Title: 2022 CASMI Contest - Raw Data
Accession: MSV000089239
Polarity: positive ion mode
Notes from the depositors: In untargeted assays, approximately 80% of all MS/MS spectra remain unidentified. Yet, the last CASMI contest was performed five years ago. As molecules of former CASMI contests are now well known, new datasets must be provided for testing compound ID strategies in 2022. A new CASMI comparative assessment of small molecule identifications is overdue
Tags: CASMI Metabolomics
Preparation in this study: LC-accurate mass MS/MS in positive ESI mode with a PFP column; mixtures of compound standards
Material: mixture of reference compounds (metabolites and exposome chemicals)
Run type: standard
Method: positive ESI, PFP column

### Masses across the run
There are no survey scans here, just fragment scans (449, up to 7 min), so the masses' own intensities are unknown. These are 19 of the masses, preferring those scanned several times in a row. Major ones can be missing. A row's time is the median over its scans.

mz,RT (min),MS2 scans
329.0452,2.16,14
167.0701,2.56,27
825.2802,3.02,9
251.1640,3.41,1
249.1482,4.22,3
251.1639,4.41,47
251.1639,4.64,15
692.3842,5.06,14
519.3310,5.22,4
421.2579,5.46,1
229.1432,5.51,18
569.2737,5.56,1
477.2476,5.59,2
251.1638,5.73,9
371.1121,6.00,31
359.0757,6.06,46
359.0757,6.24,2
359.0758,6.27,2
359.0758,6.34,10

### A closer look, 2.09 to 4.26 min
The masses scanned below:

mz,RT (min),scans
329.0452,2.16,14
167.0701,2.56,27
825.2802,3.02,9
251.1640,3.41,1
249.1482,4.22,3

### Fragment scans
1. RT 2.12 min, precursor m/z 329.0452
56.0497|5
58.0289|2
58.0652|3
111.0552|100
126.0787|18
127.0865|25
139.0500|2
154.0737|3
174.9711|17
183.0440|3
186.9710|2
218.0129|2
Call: Ranked ion formulas (unconfirmed): C14H15Cl2N2O3+, score 0.60. The first would be C14H14Cl2N2O3 as [M+H]+. Under C14H15Cl2N2O3+: fragment formulas: 174.9711 C7H5Cl2O+, 127.0865 C6H11N2O+, 111.0552 C5H7N2O+, 56.0497 C3H6N+. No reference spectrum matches.

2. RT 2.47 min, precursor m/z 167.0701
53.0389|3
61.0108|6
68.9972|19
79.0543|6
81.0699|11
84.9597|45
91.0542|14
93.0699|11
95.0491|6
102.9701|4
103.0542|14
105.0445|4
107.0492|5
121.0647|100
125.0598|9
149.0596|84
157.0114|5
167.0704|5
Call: The ion is C9H11O3+. Confidence 0.99.
Peak formulas, by exact mass: 68.9972 C3HO2+ loss of C6H10O; 79.0543 C6H7+ loss of C3H4O3; 81.0699 C6H9+ loss of C3H2O3; 91.0542 C7H7+ loss of C2H4O3; 93.0699 C7H9+ loss of C2H2O3; 95.0491 C6H7O+ loss of C3H4O2; 103.0542 C8H7+ loss of CH2O2 + H2O; 107.0492 C7H7O+ loss of C2H4O2; 121.0647 C8H9O+ loss of CH2O2; 125.0598 C7H9O2+ loss of C2H2O; 149.0596 C9H9O2+ loss of H2O; 167.0704 precursor

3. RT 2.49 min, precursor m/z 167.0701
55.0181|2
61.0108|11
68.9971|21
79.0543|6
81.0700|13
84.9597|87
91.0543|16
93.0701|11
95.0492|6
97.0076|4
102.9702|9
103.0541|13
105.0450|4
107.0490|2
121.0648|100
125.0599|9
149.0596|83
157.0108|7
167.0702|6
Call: The ion is C9H11O3+. Confidence 0.99.
Peak formulas, by exact mass: 68.9971 C3HO2+ loss of C6H10O; 79.0543 C6H7+ loss of C3H4O3; 81.0700 C6H9+ loss of C3H2O3; 91.0543 C7H7+ loss of C2H4O3; 93.0701 C7H9+ loss of C2H2O3; 95.0492 C6H7O+ loss of C3H4O2; 103.0541 C8H7+ loss of CH2O2 + H2O; 121.0648 C8H9O+ loss of CH2O2; 125.0599 C7H9O2+ loss of C2H2O; 149.0596 C9H9O2+ loss of H2O; 167.0702 precursor

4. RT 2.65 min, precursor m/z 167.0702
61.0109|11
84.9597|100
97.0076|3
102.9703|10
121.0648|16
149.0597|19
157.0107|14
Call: The ion is C9H11O3+. Much of the strong signal is not assigned to this ion.

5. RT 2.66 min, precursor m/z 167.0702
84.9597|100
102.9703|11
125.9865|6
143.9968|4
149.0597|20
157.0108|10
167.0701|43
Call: The ion is C9H11O3+. This scan alone may not settle the call. Much of the strong signal is not assigned to this ion.

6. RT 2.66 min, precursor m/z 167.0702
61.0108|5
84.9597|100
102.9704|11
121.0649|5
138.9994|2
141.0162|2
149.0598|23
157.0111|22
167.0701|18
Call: The ion is C9H11O3+. Much of the strong signal is not assigned to this ion.

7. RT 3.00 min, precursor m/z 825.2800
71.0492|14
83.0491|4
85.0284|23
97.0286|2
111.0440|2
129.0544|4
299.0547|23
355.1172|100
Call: Tentatively CC(C)=CCc1c(OC2OC(CO)C(O)C(O)C2O)cc(O)c2c(=O)c(OC3OC(C)C(OC4OC(CO)C(O)C(O)C4O)C(O)C3O)c(-c3ccc(O)cc3)oc12 or a related isomer (C38H48O20, [M+H]+). Confidence 0.52. Class: Flavonoids.
Peak formulas, by exact mass: 71.0492 C4H7O+; 83.0491 C5H7O+; 85.0284 C4H5O2+; 299.0547 C16H11O6+; 355.1172 C20H19O6+

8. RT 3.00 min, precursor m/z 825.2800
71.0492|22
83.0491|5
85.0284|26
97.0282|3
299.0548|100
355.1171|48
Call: Tentatively CC(C)=CCc1c(OC2OC(CO)C(O)C(O)C2O)cc(O)c2c(=O)c(OC3OC(C)C(OC4OC(CO)C(O)C(O)C4O)C(O)C3O)c(-c3ccc(O)cc3)oc12 or a related isomer (C38H48O20, [M+H]+). Confidence 0.52. Class: Flavonoids.
Peak formulas, by exact mass: 71.0492 C4H7O+; 83.0491 C5H7O+; 85.0284 C4H5O2+; 299.0548 C16H11O6+; 355.1171 C20H19O6+

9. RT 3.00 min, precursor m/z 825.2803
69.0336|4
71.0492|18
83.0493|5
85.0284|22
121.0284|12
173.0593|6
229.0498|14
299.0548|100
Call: Tentatively CC(C)=CCc1c(OC2OC(CO)C(O)C(O)C2O)cc(O)c2c(=O)c(OC3OC(C)C(OC4OC(CO)C(O)C(O)C4O)C(O)C3O)c(-c3ccc(O)cc3)oc12 or a related isomer (C38H48O20, [M+H]+). Confidence 0.51. Class: Flavonoids.
Peak formulas, by exact mass: 69.0336 C4H5O+; 71.0492 C4H7O+; 83.0493 C5H7O+; 85.0284 C4H5O2+; 121.0284 C7H5O2+; 173.0593 C11H9O2+; 229.0498 C13H9O4+; 299.0548 C16H11O6+

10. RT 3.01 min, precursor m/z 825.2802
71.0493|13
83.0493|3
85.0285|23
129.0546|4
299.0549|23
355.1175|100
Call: Tentatively CC(C)=CCc1c(OC2OC(CO)C(O)C(O)C2O)cc(O)c2c(=O)c(OC3OC(C)C(OC4OC(CO)C(O)C(O)C4O)C(O)C3O)c(-c3ccc(O)cc3)oc12 or a related isomer (C38H48O20, [M+H]+). Confidence 0.52. Class: Flavonoids.
Peak formulas, by exact mass: 71.0493 C4H7O+; 85.0285 C4H5O2+; 129.0546 C6H9O3+; 299.0549 C16H11O6+; 355.1175 C20H19O6+

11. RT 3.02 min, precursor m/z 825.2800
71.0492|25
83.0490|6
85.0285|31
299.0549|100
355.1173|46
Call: Tentatively CC(C)=CCc1c(OC2OC(CO)C(O)C(O)C2O)cc(O)c2c(=O)c(OC3OC(C)C(OC4OC(CO)C(O)C(O)C4O)C(O)C3O)c(-c3ccc(O)cc3)oc12 or a related isomer (C38H48O20, [M+H]+). Confidence 0.52. Class: Flavonoids.
Peak formulas, by exact mass: 71.0492 C4H7O+; 83.0490 C5H7O+; 85.0285 C4H5O2+; 299.0549 C16H11O6+; 355.1173 C20H19O6+

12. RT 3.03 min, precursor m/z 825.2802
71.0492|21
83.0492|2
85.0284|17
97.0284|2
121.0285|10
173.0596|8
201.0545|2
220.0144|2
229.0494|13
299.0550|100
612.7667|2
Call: Tentatively CC(C)=CCc1c(OC2OC(CO)C(O)C(O)C2O)cc(O)c2c(=O)c(OC3OC(C)C(OC4OC(CO)C(O)C(O)C4O)C(O)C3O)c(-c3ccc(O)cc3)oc12 or a related isomer (C38H48O20, [M+H]+). Confidence 0.51. Class: Flavonoids.
Peak formulas, by exact mass: 71.0492 C4H7O+; 85.0284 C4H5O2+; 121.0285 C7H5O2+; 173.0596 C11H9O2+; 229.0494 C13H9O4+; 299.0550 C16H11O6+

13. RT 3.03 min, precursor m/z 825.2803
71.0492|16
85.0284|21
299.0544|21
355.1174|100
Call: Tentatively CC(C)=CCc1c(OC2OC(CO)C(O)C(O)C2O)cc(O)c2c(=O)c(OC3OC(C)C(OC4OC(CO)C(O)C(O)C4O)C(O)C3O)c(-c3ccc(O)cc3)oc12 or a related isomer (C38H48O20, [M+H]+). Confidence 0.52. Class: Flavonoids.
Peak formulas, by exact mass: 71.0492 C4H7O+; 85.0284 C4H5O2+; 299.0544 C16H11O6+; 355.1174 C20H19O6+

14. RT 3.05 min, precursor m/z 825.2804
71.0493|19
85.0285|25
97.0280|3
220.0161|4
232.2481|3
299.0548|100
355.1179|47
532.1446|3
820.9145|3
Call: Tentatively CC(C)=CCc1c(OC2OC(CO)C(O)C(O)C2O)cc(O)c2c(=O)c(OC3OC(C)C(OC4OC(CO)C(O)C(O)C4O)C(O)C3O)c(-c3ccc(O)cc3)oc12 or a related isomer (C38H48O20, [M+H]+). Confidence 0.52. Class: Flavonoids.
Peak formulas, by exact mass: 71.0493 C4H7O+; 85.0285 C4H5O2+; 299.0548 C16H11O6+; 355.1179 C20H19O6+

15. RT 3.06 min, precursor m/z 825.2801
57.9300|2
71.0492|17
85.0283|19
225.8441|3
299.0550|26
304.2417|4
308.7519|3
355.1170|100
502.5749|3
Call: Tentatively CC(C)=CCc1c(OC2OC(CO)C(O)C(O)C2O)cc(O)c2c(=O)c(OC3OC(C)C(OC4OC(CO)C(O)C(O)C4O)C(O)C3O)c(-c3ccc(O)cc3)oc12 or a related isomer (C38H48O20, [M+H]+). Confidence 0.52. Class: Flavonoids.
Peak formulas, by exact mass: 71.0492 C4H7O+; 85.0283 C4H5O2+; 299.0550 C16H11O6+; 355.1170 C20H19O6+

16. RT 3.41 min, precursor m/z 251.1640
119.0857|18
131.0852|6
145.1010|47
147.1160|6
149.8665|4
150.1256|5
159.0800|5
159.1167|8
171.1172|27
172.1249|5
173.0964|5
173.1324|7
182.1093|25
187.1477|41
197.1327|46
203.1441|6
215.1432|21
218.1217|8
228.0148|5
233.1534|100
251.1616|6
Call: Likely formula C15H22O3 ([M+H]+, ion C15H23O3+). Confidence 0.96.
Peak formulas, by exact mass: 119.0857 C9H11+; 131.0852 C10H11+; 145.1010 C11H13+; 147.1160 C11H15+; 159.1167 C12H15+ loss of C3H8O3; 171.1172 C13H15+; 173.0964 C12H13O+; 173.1324 C13H17+ loss of C2H6O3; 182.1093 C14H14+•; 187.1477 C14H19+ loss of CH2O2 + H2O; 197.1327 C15H17+ loss of 3 H2O; 215.1432 C15H19O+ loss of 2 H2O; 233.1534 C15H21O2+ loss of H2O; 251.1616 precursor

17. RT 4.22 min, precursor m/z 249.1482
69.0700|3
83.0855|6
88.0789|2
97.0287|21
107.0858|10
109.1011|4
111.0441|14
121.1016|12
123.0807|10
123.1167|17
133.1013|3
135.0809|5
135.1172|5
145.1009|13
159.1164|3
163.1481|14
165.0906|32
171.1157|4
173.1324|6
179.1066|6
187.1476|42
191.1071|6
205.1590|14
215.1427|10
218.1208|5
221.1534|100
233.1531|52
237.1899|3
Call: The ion is C15H21O3+. Confidence 1.00.
Peak formulas, by exact mass: 83.0855 C6H11+; 97.0287 C5H5O2+; 107.0858 C8H11+; 109.1011 C8H13+; 111.0441 C6H7O2+; 121.1016 C9H13+; 123.0807 C8H11O+; 123.1167 C9H15+; 135.0809 C9H11O+; 135.1172 C10H15+; 145.1009 C11H13+; 163.1481 C12H19+ loss of C3H2O3; 165.0906 C10H13O2+ loss of C5H8O; 173.1324 C13H17+ loss of C2H4O3; 179.1066 C11H15O2+ loss of C4H6O; 187.1476 C14H19+ loss of CH2O3; 191.1071 C12H15O2+ loss of C3H6O; 205.1590 C14H21O+ loss of CO2; 221.1534 C14H21O2+ loss of CO

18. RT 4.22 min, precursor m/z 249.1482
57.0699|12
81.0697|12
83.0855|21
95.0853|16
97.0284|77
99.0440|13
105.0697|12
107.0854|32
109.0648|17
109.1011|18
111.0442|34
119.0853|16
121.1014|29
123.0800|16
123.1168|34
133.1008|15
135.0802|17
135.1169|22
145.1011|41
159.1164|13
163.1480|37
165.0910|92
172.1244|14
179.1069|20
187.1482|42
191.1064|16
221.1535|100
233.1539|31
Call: The ion is C15H21O3+. Confidence 1.00.
Peak formulas, by exact mass: 57.0699 C4H9+; 81.0697 C6H9+; 83.0855 C6H11+; 95.0853 C7H11+; 97.0284 C5H5O2+; 99.0440 C5H7O2+; 105.0697 C8H9+; 107.0854 C8H11+; 109.0648 C7H9O+; 109.1011 C8H13+; 111.0442 C6H7O2+; 119.0853 C9H11+; 121.1014 C9H13+; 123.0800 C8H11O+; 123.1168 C9H15+; 133.1008 C10H13+; 135.0802 C9H11O+; 135.1169 C10H15+; 145.1011 C11H13+; 159.1164 C12H15+ loss of C3H6O3; 163.1480 C12H19+ loss of C3H2O3; 165.0910 C10H13O2+ loss of C5H8O; 172.1244 C13H16+•; 179.1069 C11H15O2+ loss of C4H6O; 187.1482 C14H19+ loss of CH2O3; 191.1064 C12H15O2+ loss of C3H6O; 221.1535 C14H21O2+ loss of CO

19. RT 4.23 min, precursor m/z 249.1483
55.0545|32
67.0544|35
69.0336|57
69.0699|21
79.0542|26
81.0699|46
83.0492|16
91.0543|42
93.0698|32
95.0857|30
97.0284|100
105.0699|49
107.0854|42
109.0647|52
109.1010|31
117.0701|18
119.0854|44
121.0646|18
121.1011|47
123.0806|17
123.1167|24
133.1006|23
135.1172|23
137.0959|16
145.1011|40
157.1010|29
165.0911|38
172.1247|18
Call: The ion is C15H21O3+. Confidence 0.99.
Peak formulas, by exact mass: 55.0545 C4H7+; 67.0544 C5H7+; 69.0336 C4H5O+; 69.0699 C5H9+; 79.0542 C6H7+; 81.0699 C6H9+; 83.0492 C5H7O+; 91.0543 C7H7+; 93.0698 C7H9+; 95.0857 C7H11+; 97.0284 C5H5O2+; 105.0699 C8H9+; 107.0854 C8H11+; 109.0647 C7H9O+; 109.1010 C8H13+; 117.0701 C9H9+; 119.0854 C9H11+; 121.0646 C8H9O+; 121.1011 C9H13+; 123.0806 C8H11O+; 123.1167 C9H15+; 133.1006 C10H13+; 135.1172 C10H15+; 137.0959 C9H13O+; 145.1011 C11H13+; 157.1010 C12H13+ loss of C3H8O3; 165.0911 C10H13O2+ loss of C5H8O; 172.1247 C13H16+•

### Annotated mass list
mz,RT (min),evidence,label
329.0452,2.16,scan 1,no label
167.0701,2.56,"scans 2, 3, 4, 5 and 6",C9H11O3+
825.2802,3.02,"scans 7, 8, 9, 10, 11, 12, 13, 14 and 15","tentatively CC(C)=CCc1c(OC2OC(CO)C(O)C(O)C2O)cc(O)c2c(=O)c(OC3OC(C)C(OC4OC(CO)C(O)C(O)C4O)C(O)C3O)c(-c3ccc(O)cc3)oc12 or an isomer, C38H48O20 [M+H]+"
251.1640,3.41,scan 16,probably C15H22O3 [M+H]+
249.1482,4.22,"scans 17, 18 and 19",C15H21O3+